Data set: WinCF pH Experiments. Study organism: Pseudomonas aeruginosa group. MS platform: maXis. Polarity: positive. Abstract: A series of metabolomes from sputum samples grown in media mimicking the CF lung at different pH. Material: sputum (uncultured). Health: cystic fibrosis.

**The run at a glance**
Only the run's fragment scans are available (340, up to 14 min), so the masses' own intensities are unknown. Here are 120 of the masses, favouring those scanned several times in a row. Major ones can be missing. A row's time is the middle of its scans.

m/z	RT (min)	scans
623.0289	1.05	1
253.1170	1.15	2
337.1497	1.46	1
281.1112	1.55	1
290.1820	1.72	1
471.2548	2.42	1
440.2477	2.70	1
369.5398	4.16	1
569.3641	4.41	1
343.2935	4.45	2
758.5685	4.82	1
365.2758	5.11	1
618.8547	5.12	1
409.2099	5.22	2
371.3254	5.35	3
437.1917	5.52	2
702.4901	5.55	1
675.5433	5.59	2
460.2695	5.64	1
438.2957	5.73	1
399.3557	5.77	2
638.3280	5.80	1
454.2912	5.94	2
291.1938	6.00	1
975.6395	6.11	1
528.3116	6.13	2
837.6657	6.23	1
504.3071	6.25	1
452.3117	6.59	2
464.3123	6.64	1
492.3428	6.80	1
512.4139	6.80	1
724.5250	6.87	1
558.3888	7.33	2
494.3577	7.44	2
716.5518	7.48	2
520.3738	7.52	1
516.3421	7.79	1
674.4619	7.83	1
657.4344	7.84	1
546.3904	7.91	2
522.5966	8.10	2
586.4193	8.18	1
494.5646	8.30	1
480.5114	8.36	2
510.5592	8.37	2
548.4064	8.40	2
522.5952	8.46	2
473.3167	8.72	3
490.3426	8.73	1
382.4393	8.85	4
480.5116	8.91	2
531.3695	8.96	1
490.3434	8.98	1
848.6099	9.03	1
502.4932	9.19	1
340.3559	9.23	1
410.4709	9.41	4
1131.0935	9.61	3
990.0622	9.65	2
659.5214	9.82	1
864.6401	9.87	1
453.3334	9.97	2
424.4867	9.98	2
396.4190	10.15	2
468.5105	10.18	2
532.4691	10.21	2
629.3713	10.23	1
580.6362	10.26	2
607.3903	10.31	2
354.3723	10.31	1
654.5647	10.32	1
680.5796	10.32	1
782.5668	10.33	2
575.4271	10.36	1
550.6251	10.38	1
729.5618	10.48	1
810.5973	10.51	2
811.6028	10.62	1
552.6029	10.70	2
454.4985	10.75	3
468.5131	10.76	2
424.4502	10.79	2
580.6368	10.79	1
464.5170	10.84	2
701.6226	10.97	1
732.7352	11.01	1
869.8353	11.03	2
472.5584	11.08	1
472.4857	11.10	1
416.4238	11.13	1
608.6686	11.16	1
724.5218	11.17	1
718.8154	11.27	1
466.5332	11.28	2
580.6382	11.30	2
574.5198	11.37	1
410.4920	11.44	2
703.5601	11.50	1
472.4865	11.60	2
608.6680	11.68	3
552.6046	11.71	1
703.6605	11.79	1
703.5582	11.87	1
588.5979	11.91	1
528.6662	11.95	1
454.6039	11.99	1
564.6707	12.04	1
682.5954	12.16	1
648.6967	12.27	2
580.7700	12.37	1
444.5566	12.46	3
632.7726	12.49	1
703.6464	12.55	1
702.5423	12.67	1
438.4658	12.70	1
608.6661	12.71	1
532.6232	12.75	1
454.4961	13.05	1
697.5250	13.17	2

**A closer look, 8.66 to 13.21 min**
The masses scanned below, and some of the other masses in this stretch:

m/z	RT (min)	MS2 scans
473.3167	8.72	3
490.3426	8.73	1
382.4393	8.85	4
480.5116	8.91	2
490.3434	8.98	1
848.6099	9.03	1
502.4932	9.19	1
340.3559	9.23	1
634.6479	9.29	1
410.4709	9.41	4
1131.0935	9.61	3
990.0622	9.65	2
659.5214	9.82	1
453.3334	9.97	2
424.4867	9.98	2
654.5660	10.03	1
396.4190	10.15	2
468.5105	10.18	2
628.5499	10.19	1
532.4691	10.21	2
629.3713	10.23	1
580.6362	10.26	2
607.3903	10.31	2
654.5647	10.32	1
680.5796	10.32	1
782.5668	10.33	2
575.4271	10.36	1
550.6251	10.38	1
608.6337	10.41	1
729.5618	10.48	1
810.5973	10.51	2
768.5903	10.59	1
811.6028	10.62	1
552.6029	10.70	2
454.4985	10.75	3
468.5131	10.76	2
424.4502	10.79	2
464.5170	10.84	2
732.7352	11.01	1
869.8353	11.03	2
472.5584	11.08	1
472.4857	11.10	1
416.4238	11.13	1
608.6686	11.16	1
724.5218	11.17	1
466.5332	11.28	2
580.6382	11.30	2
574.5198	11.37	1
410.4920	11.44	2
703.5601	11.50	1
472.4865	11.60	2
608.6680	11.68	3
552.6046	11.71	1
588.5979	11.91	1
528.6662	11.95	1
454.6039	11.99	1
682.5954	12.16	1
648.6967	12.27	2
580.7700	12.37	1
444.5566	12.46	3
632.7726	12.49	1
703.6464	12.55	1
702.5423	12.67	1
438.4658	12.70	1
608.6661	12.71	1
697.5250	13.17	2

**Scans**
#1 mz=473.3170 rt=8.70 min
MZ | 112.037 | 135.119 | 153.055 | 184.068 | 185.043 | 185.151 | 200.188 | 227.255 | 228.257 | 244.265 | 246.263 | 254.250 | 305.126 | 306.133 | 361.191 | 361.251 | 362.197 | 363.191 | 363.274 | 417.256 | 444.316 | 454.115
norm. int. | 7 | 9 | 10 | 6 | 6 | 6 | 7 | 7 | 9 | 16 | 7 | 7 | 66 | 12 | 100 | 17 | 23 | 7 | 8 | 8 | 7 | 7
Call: The ion is C29H46O3P+. A better scan would help confirm this.

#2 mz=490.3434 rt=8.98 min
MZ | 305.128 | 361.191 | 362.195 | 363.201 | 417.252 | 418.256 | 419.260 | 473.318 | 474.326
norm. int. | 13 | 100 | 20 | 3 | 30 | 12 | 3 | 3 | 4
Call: Ion formula probably C29H49NO3P+.
Peak assignments: m/z 417.252 C25H38O3P+ (loss of C4H11N) | m/z 361.191 C21H30O3P+ | m/z 305.128 C17H22O3P+
Ranked candidates for C29H45O3P [M+NH4]+: 0.24 CC(C)(C)c1ccc(OP(C)(=O)Oc2ccc(C(C)(C)C)cc2C(C)(C)C)c(C(C)(C)C)c1 | 0.07 bis(2,4-ditert-butylphenyl) methyl phosphite, COP(Oc1ccc(C(C)(C)C)cc1C(C)(C)C)Oc1ccc(C(C)(C)C)cc1C(C)(C)C | 0.69 none of these

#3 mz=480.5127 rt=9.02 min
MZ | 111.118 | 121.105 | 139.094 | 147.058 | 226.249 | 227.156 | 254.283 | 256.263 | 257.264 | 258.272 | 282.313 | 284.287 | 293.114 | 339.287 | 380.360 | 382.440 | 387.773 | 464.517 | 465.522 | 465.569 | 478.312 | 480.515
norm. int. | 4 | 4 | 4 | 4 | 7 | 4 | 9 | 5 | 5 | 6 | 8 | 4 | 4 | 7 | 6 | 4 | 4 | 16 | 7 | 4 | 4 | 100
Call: Ion formula probably C32H66NO+. A better scan would help confirm this.

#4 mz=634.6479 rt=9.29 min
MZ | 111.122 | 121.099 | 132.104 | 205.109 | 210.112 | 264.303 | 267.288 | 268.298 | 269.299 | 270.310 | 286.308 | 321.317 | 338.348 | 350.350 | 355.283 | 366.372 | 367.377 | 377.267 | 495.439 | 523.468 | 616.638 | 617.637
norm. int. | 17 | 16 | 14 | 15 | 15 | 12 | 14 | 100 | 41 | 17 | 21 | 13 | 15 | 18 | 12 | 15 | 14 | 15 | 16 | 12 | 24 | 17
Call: The ion is C42H84NO2+. Some main peaks are unassigned, so the spectrum may be mixed.

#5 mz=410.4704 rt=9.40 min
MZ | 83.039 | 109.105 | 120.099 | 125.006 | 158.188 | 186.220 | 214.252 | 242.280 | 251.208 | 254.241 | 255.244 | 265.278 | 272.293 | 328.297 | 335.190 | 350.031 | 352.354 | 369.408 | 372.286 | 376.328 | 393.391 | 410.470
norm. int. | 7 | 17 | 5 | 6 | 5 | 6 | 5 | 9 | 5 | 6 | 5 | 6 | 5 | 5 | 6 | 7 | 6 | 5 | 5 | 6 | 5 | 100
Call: Ion formula probably C28H60N+. A better scan would help confirm this.

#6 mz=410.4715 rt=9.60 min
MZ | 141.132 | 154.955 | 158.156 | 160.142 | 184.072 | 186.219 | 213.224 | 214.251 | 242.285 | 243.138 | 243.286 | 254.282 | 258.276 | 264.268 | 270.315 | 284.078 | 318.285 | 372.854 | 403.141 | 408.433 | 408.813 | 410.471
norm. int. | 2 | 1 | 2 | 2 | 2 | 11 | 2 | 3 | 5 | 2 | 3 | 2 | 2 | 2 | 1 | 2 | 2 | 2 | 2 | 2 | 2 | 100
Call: Ion formula probably C28H60N+.

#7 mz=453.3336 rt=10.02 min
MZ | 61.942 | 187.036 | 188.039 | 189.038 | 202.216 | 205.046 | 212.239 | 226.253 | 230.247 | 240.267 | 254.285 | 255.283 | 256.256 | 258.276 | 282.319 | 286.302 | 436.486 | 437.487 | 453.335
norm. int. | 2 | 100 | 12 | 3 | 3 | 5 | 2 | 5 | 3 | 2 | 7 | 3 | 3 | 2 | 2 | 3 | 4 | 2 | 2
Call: Ion formula probably C30H45O3+. A better scan would help confirm this. Some main peaks are unassigned, so the spectrum may be mixed.

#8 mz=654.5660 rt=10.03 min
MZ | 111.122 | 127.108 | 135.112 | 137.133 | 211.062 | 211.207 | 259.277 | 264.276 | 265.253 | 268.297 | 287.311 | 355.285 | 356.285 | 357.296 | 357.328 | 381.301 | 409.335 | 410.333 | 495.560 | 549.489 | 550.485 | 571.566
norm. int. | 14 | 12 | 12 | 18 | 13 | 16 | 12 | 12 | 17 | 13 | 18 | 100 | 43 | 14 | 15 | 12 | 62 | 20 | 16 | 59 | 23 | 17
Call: The ion is C39H76NO6+. Some main peaks are unassigned, so the spectrum may be mixed.

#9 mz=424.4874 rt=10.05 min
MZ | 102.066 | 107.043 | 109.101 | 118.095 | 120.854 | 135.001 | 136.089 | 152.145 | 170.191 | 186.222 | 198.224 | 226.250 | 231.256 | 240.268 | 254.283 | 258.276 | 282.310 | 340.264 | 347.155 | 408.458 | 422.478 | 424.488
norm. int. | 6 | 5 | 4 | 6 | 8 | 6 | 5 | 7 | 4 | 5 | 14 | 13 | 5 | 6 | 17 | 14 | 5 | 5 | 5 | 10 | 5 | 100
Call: Ion formula probably C29H62N+.

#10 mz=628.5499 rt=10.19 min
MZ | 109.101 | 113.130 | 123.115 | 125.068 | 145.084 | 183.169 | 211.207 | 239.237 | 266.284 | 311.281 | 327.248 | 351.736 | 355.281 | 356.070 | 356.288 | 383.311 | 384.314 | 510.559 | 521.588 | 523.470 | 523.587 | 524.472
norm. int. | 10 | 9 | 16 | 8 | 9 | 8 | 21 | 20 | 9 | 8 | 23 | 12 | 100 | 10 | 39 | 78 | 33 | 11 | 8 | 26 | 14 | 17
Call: By mass alone: 109.101 C8H13+.

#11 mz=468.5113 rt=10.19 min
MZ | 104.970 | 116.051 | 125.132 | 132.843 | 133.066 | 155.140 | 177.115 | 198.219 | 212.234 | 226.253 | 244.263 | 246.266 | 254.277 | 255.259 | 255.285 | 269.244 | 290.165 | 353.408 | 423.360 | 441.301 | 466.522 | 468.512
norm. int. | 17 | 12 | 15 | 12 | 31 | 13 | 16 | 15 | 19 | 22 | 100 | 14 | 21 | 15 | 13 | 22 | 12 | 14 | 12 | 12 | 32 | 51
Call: Ion formula probably C31H66NO+. A better scan would help confirm this. Some main peaks are unassigned, so the spectrum may be mixed.

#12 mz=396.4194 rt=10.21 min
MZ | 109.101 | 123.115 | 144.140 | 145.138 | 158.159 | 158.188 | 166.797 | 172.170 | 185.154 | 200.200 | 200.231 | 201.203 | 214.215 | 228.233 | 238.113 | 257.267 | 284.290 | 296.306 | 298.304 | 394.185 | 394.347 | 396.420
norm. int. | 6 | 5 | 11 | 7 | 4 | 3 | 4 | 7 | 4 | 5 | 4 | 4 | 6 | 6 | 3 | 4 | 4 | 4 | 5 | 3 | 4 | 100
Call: Ion formula probably C26H54NO+.

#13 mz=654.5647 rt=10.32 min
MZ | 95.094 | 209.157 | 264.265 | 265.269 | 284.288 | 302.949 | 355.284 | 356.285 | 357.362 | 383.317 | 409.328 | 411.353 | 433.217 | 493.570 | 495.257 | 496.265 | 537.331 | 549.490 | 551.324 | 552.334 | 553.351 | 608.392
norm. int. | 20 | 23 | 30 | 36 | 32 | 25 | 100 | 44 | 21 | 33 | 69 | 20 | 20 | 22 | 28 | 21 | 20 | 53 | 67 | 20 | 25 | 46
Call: Ion formula probably C39H76NO6+. Some main peaks are unassigned, so the spectrum may be mixed.

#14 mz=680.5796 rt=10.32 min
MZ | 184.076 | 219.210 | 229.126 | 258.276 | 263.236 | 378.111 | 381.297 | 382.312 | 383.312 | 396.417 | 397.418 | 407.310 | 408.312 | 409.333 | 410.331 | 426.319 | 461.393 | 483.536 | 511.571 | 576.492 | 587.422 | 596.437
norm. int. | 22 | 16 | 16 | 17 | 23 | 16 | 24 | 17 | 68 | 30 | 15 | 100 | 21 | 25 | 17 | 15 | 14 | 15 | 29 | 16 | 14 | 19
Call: Ion formula probably C41H78NO6+. Some main peaks are unassigned, so the spectrum may be mixed.

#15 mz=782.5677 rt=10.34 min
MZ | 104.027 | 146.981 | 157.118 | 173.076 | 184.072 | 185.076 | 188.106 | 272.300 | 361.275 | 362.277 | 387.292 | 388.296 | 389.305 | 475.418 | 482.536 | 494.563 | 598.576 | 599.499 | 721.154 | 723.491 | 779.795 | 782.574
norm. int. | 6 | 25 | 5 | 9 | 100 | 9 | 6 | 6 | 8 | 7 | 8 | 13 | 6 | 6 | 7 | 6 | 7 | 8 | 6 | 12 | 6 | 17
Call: Likely formula C44H80NO8P ([M+H]+, ion C44H81NO8P+). Class: Glycerophospholipids.
Peak assignments: m/z 782.574 C44H81NO8P+ precursor | m/z 723.491 C41H72O8P+ (loss of C3H9N) | m/z 599.499 C39H67O4+ | m/z 598.576 C37H76NO4+ | m/z 494.563 C34H72N+ | m/z 389.305 C25H41O3+ | m/z 388.296 C21H43NO3P+ | m/z 361.275 C23H37O3+ | m/z 188.106 C12H14NO+ | m/z 184.072 C5H15NO4P+

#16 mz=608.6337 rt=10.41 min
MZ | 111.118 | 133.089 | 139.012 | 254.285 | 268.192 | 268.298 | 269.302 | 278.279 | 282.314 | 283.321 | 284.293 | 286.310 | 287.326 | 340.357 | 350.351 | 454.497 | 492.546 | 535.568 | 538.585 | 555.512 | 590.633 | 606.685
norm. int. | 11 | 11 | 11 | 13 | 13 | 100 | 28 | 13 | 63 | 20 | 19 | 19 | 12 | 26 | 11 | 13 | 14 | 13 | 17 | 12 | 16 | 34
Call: Ion formula probably C40H82NO2+.

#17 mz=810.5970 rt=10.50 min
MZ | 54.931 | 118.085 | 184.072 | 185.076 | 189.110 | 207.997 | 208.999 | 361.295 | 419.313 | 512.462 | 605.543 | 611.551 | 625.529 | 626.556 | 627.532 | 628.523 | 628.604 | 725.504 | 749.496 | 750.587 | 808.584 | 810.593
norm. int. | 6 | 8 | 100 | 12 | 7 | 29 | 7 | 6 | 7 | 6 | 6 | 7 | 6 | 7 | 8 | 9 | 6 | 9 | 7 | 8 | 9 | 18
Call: Probably PC 38:4, C46H84NO8P, as [M+H]+.
Peak assignments: m/z 810.593 C46H85NO8P+ precursor | m/z 628.604 C42H78NO2+ | m/z 627.532 C41H71O4+ | m/z 419.313 C26H43O4+ | m/z 361.295 C20H41O5+ | m/z 184.072 C5H15NO4P+

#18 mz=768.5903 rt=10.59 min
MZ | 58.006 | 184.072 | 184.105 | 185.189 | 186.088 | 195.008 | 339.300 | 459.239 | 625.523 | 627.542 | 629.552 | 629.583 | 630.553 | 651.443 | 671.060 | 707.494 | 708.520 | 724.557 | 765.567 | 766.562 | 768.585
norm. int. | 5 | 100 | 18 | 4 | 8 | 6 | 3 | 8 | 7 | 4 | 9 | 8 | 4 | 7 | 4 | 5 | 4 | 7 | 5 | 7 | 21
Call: [M+H]+ of PC O-36:4, C44H82NO7P (rule-based lipid annotation).
Peak assignments: m/z 768.585 C44H83NO7P+ precursor | m/z 629.583 C42H77O3+ | m/z 629.552 C41H73O4+ | m/z 186.088 C5H17NO4P+ | m/z 184.072 C5H15NO4P+

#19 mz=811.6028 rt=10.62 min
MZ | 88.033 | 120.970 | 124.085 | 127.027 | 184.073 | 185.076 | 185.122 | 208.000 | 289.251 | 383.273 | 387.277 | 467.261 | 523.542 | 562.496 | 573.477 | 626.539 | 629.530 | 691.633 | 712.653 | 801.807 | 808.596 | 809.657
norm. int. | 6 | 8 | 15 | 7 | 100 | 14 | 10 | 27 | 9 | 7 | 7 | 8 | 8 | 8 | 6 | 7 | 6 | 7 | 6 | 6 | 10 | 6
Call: Tentatively the lipid PC 38:4 (C46H84NO8P, [M+H]+). The selected precursor is its M+1 isotope peak.

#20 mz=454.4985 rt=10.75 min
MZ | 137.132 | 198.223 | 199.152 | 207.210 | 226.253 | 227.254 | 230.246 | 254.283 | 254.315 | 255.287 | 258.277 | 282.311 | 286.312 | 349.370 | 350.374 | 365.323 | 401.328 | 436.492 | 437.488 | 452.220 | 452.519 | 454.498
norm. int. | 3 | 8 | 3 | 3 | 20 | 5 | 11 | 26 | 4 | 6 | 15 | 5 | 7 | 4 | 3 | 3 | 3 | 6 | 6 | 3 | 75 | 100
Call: Ion formula probably C30H64NO+. A better scan would help confirm this.

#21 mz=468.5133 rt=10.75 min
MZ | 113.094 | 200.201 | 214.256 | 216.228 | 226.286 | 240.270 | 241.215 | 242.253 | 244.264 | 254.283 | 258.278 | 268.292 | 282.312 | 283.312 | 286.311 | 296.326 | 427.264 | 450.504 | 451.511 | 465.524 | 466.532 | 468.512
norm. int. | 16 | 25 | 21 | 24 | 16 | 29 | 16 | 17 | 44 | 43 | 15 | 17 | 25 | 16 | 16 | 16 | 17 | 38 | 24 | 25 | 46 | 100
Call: Ion formula probably C31H66NO+. Some main peaks are unassigned, so the spectrum may be mixed.

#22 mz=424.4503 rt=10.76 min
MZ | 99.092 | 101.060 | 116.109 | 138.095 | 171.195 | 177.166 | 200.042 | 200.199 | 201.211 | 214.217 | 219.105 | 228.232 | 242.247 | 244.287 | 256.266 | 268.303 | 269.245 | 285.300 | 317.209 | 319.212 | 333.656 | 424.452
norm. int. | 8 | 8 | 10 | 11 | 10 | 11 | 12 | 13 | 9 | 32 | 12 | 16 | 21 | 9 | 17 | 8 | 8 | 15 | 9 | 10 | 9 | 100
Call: Ion formula probably C28H58NO+.

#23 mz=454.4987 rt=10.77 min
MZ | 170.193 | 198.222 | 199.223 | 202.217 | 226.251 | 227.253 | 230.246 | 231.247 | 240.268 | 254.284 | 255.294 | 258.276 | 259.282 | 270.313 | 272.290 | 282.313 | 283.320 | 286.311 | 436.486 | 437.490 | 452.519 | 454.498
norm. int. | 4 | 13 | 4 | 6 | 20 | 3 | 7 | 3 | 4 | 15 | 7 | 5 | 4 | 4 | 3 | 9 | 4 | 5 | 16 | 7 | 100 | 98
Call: Likely formula C30H63NO ([M+H]+, ion C30H64NO+).

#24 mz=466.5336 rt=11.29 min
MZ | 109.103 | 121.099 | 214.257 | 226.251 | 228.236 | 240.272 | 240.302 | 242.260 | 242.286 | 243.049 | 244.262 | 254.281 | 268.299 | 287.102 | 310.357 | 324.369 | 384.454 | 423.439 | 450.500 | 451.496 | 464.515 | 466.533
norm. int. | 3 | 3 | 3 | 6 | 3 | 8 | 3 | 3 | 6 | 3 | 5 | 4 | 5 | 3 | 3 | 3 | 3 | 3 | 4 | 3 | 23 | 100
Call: Ion formula probably C32H68N+.

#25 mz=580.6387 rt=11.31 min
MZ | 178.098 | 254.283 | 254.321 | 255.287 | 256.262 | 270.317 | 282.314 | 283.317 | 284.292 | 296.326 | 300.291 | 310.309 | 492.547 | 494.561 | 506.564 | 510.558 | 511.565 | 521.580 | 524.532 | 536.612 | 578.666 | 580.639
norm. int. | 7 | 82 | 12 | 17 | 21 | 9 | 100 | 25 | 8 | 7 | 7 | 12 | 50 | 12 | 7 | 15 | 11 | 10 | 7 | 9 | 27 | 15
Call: Ion formula probably C39H82NO+.
Peak assignments: m/z 580.639 C39H82NO+ precursor | m/z 536.612 C37H78N+ (loss of C2H4O) | m/z 510.558 C34H72NO+ (loss of C5H10) | m/z 506.564 C35H72N+ (loss of C4H10O) | m/z 492.547 C34H70N+ (loss of C5H12O) | m/z 282.314 C19H40N+ | m/z 256.262 C16H34NO+ | m/z 254.283 C17H36N+

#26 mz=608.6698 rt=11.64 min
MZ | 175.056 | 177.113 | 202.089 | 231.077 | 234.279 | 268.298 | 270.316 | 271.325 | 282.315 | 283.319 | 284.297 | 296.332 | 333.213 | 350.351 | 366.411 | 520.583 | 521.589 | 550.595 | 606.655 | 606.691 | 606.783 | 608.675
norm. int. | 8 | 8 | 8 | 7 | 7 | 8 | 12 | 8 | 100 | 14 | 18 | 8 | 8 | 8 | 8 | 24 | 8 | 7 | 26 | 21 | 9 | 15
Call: Ion formula probably C41H86NO+.
Peak assignments: m/z 608.675 C41H86NO+ precursor | m/z 550.595 C37H76NO+ (loss of C4H10) | m/z 520.583 C36H74N+ (loss of C5H12O) | m/z 366.411 C25H52N+ | m/z 296.332 C20H42N+ | m/z 282.315 C19H40N+ | m/z 270.316 C18H40N+

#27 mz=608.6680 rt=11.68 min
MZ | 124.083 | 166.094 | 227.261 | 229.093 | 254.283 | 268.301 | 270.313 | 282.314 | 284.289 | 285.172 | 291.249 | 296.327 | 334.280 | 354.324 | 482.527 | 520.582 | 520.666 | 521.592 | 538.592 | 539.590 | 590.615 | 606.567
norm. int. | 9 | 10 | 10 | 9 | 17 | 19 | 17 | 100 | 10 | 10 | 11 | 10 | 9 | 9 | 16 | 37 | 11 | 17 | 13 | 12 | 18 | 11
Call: Ion formula probably C41H86NO+. A better scan would help confirm this.
Peak assignments: m/z 538.592 C36H76NO+ (loss of C5H10) | m/z 520.582 C36H74N+ (loss of C5H12O) | m/z 482.527 C32H68NO+ | m/z 282.314 C19H40N+ | m/z 268.301 C18H38N+ | m/z 254.283 C17H36N+

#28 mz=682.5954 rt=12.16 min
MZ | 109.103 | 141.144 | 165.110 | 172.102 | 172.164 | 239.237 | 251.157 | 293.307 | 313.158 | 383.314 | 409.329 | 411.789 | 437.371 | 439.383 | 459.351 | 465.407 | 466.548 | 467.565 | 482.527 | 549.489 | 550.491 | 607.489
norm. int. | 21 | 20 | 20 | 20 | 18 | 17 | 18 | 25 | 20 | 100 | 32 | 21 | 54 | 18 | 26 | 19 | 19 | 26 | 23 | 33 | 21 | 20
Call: Ion formula probably C41H80NO6+.

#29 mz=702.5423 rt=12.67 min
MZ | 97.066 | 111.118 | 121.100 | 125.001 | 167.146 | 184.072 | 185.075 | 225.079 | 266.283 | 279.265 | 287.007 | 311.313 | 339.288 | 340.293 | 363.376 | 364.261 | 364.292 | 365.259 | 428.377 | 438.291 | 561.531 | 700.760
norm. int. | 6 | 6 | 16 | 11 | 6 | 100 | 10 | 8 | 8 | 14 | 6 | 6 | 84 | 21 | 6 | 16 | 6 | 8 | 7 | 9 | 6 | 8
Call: The ion is C39H77NO7P+. Class: Glycerophospholipids.
Peak assignments: m/z 339.288 C21H39O3+ | m/z 266.283 C18H36N+ | m/z 184.072 C5H15NO4P+ | m/z 121.100 C9H13+

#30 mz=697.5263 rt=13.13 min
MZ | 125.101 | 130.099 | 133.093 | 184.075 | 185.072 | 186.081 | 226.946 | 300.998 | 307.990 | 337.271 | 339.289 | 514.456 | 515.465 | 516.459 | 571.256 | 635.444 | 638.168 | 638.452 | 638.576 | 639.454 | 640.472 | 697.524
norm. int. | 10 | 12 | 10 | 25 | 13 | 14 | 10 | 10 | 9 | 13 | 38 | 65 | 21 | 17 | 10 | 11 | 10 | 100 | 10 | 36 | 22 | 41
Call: Probably SM 32:1;O2, C37H75N2O6P, as [M+Na]+.
Peak assignments: m/z 697.524 C37H75N2NaO6P+ precursor | m/z 638.452 C34H66NNaO6P+ (loss of C3H9N) | m/z 184.075 C12H10NO+

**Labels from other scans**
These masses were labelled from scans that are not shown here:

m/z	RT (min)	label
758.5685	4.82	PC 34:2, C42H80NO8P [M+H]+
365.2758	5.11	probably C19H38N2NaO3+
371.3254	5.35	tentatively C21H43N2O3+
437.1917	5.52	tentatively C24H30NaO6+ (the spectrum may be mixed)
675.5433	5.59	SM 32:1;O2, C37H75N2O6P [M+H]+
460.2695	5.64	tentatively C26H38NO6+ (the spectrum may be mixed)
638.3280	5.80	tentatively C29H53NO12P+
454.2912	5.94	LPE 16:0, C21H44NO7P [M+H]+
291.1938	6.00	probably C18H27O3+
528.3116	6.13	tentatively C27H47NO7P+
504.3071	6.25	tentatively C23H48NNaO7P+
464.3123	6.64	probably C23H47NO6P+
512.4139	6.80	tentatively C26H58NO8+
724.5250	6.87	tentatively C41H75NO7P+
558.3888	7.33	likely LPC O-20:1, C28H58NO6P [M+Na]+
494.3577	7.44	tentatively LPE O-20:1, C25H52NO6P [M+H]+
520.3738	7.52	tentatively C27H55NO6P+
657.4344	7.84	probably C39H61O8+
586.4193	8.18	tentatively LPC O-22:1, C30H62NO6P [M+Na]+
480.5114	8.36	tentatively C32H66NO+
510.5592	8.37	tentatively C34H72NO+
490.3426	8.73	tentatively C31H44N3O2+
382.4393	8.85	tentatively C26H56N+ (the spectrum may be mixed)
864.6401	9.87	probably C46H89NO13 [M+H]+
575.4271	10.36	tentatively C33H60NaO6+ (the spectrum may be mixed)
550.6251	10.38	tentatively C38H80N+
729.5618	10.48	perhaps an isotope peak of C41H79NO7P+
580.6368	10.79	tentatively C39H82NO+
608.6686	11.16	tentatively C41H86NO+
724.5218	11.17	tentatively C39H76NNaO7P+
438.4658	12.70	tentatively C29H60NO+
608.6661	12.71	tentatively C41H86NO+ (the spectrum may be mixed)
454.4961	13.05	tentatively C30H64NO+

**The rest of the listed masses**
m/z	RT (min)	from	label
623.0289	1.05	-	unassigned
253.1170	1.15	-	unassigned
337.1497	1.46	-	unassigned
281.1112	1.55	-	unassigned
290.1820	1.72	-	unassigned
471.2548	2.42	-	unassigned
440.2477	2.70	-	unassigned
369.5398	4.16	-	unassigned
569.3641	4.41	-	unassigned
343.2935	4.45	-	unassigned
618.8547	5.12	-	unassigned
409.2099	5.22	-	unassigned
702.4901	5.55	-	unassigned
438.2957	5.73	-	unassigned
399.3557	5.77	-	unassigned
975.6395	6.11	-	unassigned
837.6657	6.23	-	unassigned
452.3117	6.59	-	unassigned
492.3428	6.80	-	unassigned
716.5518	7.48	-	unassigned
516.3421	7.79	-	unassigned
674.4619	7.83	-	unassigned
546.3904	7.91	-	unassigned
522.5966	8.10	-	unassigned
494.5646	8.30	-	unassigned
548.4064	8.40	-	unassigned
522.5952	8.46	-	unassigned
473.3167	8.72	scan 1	probably C29H46O3P+
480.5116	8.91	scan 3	tentatively C32H66NO+
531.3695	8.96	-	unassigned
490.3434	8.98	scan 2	tentatively C29H49NO3P+
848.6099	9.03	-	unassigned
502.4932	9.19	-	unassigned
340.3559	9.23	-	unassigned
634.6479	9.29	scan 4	probably C42H84NO2+ (the spectrum may be mixed)
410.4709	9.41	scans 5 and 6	tentatively C28H60N+
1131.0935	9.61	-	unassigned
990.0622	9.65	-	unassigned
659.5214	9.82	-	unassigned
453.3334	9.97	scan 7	tentatively C30H45O3+ (the spectrum may be mixed)
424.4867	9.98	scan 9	tentatively C29H62N+
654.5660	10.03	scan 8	probably C39H76NO6+ (the spectrum may be mixed)
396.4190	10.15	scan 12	tentatively C26H54NO+
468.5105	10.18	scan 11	tentatively C31H66NO+ (the spectrum may be mixed)
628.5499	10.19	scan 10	unassigned
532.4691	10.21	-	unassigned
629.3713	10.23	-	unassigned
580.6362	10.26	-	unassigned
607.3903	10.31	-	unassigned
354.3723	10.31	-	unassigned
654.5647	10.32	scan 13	tentatively C39H76NO6+ (the spectrum may be mixed)
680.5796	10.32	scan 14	tentatively C41H78NO6+ (the spectrum may be mixed)
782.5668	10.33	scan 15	probably C44H80NO8P [M+H]+
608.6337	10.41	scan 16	tentatively C40H82NO2+
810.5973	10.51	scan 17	likely PC 38:4, C46H84NO8P [M+H]+
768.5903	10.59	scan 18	PC O-36:4, C44H82NO7P [M+H]+
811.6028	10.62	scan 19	perhaps an isotope peak of C46H85NO8P+
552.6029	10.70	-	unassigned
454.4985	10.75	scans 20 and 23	probably C30H63NO [M+H]+
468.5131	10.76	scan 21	tentatively C31H66NO+ (the spectrum may be mixed)
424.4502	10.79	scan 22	tentatively C28H58NO+
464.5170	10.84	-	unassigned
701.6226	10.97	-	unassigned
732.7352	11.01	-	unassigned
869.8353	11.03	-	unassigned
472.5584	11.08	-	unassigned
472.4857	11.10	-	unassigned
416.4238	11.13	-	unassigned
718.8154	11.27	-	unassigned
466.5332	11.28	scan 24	tentatively C32H68N+
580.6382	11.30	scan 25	tentatively C39H82NO+
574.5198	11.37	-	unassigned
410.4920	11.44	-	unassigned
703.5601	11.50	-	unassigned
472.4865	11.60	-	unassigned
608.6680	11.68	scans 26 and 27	tentatively C41H86NO+
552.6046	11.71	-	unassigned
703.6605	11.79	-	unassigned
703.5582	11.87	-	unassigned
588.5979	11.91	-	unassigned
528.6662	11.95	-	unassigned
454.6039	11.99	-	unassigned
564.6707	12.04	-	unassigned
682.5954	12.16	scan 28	tentatively C41H80NO6+
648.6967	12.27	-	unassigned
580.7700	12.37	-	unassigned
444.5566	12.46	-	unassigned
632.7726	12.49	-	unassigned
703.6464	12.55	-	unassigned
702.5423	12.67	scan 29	C39H77NO7P+
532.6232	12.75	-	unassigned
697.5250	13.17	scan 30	likely SM 32:1;O2, C37H75N2O6P [M+Na]+